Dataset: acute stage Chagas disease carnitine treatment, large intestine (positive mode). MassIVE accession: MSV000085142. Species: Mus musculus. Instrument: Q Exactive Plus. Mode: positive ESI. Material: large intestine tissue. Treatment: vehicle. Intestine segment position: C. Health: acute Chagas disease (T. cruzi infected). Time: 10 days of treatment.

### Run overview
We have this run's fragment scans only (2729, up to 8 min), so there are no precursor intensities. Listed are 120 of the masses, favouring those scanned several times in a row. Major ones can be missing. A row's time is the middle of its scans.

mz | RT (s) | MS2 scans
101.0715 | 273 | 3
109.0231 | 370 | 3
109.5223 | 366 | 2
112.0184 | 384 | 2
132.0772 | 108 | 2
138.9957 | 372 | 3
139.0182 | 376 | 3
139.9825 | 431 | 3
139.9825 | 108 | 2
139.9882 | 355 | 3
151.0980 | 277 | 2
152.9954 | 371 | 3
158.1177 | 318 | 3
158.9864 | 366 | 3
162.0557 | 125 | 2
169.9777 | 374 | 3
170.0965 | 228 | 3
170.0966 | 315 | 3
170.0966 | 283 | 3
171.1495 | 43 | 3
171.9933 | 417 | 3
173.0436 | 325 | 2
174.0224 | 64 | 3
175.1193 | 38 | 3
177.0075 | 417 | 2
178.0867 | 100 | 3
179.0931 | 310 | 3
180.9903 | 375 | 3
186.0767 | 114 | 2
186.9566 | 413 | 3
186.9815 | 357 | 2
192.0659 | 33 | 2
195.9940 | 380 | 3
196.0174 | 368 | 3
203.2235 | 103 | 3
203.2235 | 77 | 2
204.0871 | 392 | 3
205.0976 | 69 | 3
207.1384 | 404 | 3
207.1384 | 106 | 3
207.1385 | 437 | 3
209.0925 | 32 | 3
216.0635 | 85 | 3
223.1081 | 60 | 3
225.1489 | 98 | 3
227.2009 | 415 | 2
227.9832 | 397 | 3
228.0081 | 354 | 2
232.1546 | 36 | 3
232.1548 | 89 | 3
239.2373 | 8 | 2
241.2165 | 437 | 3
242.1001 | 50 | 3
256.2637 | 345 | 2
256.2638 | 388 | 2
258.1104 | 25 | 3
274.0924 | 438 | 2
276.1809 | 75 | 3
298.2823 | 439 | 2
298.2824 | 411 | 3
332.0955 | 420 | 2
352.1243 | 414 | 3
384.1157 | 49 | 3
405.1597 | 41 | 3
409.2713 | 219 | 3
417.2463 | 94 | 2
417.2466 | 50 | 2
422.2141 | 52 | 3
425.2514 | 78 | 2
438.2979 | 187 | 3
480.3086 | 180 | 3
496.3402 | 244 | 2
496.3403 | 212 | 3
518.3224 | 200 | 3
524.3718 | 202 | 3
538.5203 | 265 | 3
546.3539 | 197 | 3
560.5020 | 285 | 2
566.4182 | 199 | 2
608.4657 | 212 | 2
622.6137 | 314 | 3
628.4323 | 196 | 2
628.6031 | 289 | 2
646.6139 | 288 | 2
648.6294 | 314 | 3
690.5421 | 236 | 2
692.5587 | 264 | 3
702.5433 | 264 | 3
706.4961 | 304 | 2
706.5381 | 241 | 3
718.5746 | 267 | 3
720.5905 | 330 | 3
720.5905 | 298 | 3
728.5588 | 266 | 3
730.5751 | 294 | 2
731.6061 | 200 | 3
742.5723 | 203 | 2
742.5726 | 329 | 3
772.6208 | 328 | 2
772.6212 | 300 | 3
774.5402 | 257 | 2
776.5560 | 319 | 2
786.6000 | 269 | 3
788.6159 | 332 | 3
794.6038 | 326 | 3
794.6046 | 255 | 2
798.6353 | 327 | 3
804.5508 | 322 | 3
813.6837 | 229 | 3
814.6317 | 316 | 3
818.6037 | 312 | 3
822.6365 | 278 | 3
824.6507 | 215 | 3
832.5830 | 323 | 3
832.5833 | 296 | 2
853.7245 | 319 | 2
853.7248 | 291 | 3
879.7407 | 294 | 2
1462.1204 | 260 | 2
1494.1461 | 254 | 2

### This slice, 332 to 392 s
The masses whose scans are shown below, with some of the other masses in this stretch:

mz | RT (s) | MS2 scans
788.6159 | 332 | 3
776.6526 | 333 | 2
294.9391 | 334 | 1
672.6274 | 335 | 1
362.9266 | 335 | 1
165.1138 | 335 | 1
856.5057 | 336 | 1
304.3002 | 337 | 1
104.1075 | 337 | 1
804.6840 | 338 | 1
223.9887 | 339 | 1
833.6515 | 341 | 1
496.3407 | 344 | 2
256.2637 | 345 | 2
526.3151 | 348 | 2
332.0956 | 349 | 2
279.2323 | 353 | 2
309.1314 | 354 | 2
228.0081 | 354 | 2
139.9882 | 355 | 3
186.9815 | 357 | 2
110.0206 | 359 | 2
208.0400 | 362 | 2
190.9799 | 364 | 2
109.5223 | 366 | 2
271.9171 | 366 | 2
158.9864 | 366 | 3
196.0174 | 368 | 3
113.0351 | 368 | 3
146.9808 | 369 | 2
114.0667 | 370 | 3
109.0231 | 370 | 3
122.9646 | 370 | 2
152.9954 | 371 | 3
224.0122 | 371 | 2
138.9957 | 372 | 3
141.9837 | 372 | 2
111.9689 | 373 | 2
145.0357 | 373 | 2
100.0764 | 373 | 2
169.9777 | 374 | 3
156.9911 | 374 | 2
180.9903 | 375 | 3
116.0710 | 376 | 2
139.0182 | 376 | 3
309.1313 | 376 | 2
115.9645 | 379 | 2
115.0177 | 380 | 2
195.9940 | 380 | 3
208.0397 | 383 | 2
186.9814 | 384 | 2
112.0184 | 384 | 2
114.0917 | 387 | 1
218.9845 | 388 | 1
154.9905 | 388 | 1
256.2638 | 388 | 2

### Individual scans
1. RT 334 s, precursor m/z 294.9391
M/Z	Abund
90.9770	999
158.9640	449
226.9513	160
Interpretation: Likely salt cluster ion. (p = 0.80)

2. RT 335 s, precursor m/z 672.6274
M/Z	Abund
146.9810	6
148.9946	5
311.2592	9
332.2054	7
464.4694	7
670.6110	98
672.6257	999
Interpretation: Tentative composition C42H83NNaO3+. A better scan would help confirm this.

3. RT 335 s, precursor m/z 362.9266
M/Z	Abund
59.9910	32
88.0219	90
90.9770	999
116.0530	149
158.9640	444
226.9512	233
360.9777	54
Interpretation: Likely salt cluster ion. (p = 0.80)

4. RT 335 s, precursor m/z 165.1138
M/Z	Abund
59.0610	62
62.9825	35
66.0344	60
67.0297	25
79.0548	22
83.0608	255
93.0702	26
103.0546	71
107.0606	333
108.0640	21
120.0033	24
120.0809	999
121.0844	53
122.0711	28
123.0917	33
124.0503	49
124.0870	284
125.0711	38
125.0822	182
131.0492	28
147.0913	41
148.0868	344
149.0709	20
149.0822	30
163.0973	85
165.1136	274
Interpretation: Composition C8H13N4+; not identified further. (p = 0.99).
Annotated peaks:
  59.0610: C2H7N2+
  66.0344: C4H4N+ (loss of C4H9N3)
  83.0608: C4H7N2+ (loss of C4H6N2)
  107.0606: C6H7N2+ (loss of C2H6N2)
  124.0870: C6H10N3+ (loss of C2H3N)
  125.0822: C5H9N4+ (loss of C3H4)
  148.0868: C8H10N3+ (loss of NH3)
  165.1136: C8H13N4+ precursor

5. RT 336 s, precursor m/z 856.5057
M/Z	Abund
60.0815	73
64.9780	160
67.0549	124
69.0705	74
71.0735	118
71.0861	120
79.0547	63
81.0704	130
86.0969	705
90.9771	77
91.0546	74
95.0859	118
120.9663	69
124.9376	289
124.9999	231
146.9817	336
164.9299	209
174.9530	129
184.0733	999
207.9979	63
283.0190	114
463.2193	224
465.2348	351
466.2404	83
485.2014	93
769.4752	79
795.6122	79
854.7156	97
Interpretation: Low-mass fragments fit 95.0859 C7H11+, 91.0546 C7H7+, 86.0969 C5H12N+, 81.0704 C6H9+, 79.0547 C6H7+, 71.0861 C5H11+, 69.0705 C5H9+, 67.0549 C5H7+, 60.0815 C3H10N+. Formula: undetermined. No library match.

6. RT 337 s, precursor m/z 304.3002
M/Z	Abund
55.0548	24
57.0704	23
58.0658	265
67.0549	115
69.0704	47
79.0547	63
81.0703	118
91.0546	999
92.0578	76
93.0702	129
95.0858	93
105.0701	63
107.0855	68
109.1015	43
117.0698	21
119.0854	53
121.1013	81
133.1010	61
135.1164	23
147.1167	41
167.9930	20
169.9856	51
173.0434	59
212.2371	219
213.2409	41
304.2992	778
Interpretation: [M]+ of C21H38N; probably Benzododecinium, CCCCCCCCCCCC[N+](C)(C)Cc1ccccc1 or a near isomer. (p = 0.89). Likely class: Benzene and substituted derivatives. A better scan would help confirm this.
Annotated peaks:
  58.0658: C3H8N+
  67.0549: C5H7+
  69.0704: C5H9+
  79.0547: C6H7+
  81.0703: C6H9+
  91.0546: C7H7+
  93.0702: C7H9+
  95.0858: C7H11+
  105.0701: C8H9+
  107.0855: C8H11+
  109.1015: C8H13+
  119.0854: C9H11+
  121.1013: C9H13+
  133.1010: C10H13+
  147.1167: C11H15+
  212.2371: C14H30N+ (loss of C7H8)
  304.2992: C21H38N+ precursor

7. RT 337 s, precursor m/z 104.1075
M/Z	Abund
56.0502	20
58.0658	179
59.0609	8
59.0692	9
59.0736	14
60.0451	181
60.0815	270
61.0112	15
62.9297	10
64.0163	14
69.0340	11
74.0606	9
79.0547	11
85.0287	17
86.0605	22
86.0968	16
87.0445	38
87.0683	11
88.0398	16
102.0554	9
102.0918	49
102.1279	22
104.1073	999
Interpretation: Tentative composition C5H14NO+. Possibly formed in the source. (p = 0.83).
Annotated peaks:
  56.0502: C3H6N+
  58.0658: C3H8N+ (loss of C2H6O)
  60.0451: C2H6NO+ (loss of C3H8)
  60.0815: C3H10N+ (loss of C2H4O)
  86.0968: C5H12N+ (loss of H2O)
  104.1073: C5H14NO+ precursor

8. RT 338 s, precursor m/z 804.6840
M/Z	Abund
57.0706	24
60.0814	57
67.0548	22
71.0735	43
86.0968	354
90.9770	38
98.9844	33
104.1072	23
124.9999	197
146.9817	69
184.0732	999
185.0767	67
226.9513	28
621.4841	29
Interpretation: Likely formula C46H94NO7P ([M+H]+, ion C46H95NO7P+). (p = 0.91). Likely class: Glycerophospholipids.
Annotated peaks:
  60.0814: C3H10N+
  86.0968: C5H12N+
  124.9999: C2H6O4P+
  184.0732: C5H15NO4P+

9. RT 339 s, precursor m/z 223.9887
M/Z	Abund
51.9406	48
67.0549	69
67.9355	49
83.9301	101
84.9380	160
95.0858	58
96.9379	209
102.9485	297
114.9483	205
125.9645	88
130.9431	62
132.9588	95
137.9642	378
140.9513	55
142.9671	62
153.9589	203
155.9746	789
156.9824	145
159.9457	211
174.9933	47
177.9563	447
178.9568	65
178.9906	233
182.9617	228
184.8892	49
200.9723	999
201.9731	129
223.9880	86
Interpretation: Likely inorganic or metal-containing ion. (p = 0.80)

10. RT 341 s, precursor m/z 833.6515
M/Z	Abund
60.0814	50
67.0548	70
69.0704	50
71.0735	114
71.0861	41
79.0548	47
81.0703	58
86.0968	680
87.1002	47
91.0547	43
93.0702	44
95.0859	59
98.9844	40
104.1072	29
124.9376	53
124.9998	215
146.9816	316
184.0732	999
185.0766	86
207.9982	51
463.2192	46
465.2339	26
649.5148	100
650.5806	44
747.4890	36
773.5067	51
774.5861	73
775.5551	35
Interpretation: Composition C47H91N2NaO6P+; not identified further. (p = 0.95).
Annotated peaks:
  60.0814: C3H10N+
  67.0548: C5H7+
  69.0704: C5H9+
  71.0861: C5H11+
  79.0548: C6H7+
  81.0703: C6H9+
  86.0968: C5H12N+
  91.0547: C7H7+
  93.0702: C7H9+
  95.0859: C7H11+
  146.9816: C2H5NaO4P+
  207.9982: C3H8NNaO6P+

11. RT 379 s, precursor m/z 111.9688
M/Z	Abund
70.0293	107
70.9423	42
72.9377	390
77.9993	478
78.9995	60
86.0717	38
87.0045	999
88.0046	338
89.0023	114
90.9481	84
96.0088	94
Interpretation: Formula: undetermined. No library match.

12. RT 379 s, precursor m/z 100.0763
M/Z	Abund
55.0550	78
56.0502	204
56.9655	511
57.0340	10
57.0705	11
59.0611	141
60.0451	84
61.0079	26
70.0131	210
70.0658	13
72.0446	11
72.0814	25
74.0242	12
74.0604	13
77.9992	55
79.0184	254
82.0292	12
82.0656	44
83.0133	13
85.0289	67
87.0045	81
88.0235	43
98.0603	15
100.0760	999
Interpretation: Tentative composition C5H10NO+. A better scan would help confirm this.

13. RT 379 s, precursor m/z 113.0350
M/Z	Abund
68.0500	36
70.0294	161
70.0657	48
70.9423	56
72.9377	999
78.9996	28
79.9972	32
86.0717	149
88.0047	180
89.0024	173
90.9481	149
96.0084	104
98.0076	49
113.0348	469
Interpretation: Composition C4H5N2O2+; not identified further. Much of the strong signal is not assigned to this ion.

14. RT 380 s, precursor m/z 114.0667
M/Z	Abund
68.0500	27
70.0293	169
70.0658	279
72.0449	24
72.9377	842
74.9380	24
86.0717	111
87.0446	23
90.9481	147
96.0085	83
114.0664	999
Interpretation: Tentative composition C4H8N3O+.

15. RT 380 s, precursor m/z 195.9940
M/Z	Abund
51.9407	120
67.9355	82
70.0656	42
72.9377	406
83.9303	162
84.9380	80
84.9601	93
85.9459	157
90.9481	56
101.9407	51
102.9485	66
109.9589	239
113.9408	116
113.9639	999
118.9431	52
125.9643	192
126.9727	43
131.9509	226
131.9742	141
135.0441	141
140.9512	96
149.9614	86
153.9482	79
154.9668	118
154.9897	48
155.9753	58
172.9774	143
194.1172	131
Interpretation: Likely inorganic or metal-containing ion. (p = 0.80)

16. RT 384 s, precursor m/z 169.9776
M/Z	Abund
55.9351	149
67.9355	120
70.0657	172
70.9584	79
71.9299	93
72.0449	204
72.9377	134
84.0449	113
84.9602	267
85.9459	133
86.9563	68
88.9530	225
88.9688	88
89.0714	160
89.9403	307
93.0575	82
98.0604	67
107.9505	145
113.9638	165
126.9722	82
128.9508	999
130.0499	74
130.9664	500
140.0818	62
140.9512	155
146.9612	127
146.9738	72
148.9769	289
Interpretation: Likely inorganic or metal-containing ion. (p = 0.80)

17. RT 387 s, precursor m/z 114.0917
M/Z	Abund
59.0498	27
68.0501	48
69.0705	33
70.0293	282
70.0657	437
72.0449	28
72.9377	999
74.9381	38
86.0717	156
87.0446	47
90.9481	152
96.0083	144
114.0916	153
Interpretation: Likely formula C6H11NO ([M+H]+, ion C6H12NO+).

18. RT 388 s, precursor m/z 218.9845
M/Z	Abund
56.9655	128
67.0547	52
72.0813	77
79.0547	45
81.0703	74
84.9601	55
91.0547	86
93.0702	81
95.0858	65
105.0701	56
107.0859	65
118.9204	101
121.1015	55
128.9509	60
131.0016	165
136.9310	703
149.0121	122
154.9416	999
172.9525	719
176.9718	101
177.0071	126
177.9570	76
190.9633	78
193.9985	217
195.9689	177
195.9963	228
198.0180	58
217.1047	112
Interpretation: Likely inorganic or metal-containing ion. A better scan would help confirm this. (p = 0.78)

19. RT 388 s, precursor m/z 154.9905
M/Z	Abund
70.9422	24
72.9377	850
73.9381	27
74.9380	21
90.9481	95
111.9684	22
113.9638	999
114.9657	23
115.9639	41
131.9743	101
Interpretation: Likely inorganic or metal-containing ion. (p = 0.80)

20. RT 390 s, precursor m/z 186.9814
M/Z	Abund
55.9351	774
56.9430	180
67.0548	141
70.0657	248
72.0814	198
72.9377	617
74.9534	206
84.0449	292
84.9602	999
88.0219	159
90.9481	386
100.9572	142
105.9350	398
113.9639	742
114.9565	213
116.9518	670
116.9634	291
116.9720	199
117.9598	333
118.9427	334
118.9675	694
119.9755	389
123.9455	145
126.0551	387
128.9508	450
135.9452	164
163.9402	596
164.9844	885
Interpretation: Likely inorganic or metal-containing ion. (p = 0.80)

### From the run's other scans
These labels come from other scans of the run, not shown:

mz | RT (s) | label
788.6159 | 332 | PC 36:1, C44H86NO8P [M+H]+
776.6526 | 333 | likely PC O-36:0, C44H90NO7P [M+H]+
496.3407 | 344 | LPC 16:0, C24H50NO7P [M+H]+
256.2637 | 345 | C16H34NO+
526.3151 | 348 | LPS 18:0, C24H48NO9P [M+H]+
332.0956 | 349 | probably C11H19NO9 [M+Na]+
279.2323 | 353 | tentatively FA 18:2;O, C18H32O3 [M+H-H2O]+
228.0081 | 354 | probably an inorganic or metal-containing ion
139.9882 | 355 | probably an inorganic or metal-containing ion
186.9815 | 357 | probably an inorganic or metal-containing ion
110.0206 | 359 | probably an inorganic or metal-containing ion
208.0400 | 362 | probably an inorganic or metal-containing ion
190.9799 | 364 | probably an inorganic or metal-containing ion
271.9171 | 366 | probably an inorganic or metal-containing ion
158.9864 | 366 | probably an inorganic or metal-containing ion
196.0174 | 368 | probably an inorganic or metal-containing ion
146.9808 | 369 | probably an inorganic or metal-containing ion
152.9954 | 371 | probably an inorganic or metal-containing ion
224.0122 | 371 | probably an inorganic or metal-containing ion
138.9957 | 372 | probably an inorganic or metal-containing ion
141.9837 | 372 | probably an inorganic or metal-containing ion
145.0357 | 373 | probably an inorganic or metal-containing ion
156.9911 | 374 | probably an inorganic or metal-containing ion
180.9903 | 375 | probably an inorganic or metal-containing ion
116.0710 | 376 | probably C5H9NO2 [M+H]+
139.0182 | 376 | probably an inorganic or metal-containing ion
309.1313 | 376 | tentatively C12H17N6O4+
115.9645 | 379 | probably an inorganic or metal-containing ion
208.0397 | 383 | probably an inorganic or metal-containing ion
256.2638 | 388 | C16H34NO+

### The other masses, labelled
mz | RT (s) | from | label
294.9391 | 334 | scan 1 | probably a salt cluster ion
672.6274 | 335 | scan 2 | tentatively C42H83NNaO3+
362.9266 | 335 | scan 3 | probably a salt cluster ion
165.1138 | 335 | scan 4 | C8H13N4+
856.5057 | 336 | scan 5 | unlabelled
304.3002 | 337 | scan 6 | likely Benzododecinium or an isomer, C21H38N [M]+, usually a lab contaminant
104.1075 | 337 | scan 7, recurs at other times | tentatively C5H14NO+ (perhaps background, or a peak's tail)
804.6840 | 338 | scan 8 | probably C46H94NO7P [M+H]+
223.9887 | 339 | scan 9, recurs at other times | probably an inorganic or metal-containing ion (perhaps background, or a peak's tail)
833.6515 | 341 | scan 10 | C47H91N2NaO6P+
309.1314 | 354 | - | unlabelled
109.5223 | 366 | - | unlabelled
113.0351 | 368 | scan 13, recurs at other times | probably C4H5N2O2+ (the spectrum may be mixed) (perhaps background, or a peak's tail)
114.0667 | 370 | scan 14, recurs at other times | tentatively C4H8N3O+ (perhaps background, or a peak's tail)
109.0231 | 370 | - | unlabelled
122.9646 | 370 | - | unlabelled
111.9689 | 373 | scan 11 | unlabelled
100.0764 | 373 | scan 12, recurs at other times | tentatively C5H10NO+ (perhaps background, or a peak's tail)
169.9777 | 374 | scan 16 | probably an inorganic or metal-containing ion
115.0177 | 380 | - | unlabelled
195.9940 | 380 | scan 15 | probably an inorganic or metal-containing ion
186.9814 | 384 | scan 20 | probably an inorganic or metal-containing ion
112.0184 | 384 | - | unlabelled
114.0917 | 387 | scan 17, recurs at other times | probably C6H11NO [M+H]+ (perhaps background, or a peak's tail)
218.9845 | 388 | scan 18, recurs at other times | probably an inorganic or metal-containing ion (perhaps background, or a peak's tail)
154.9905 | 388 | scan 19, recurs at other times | probably an inorganic or metal-containing ion (perhaps background, or a peak's tail)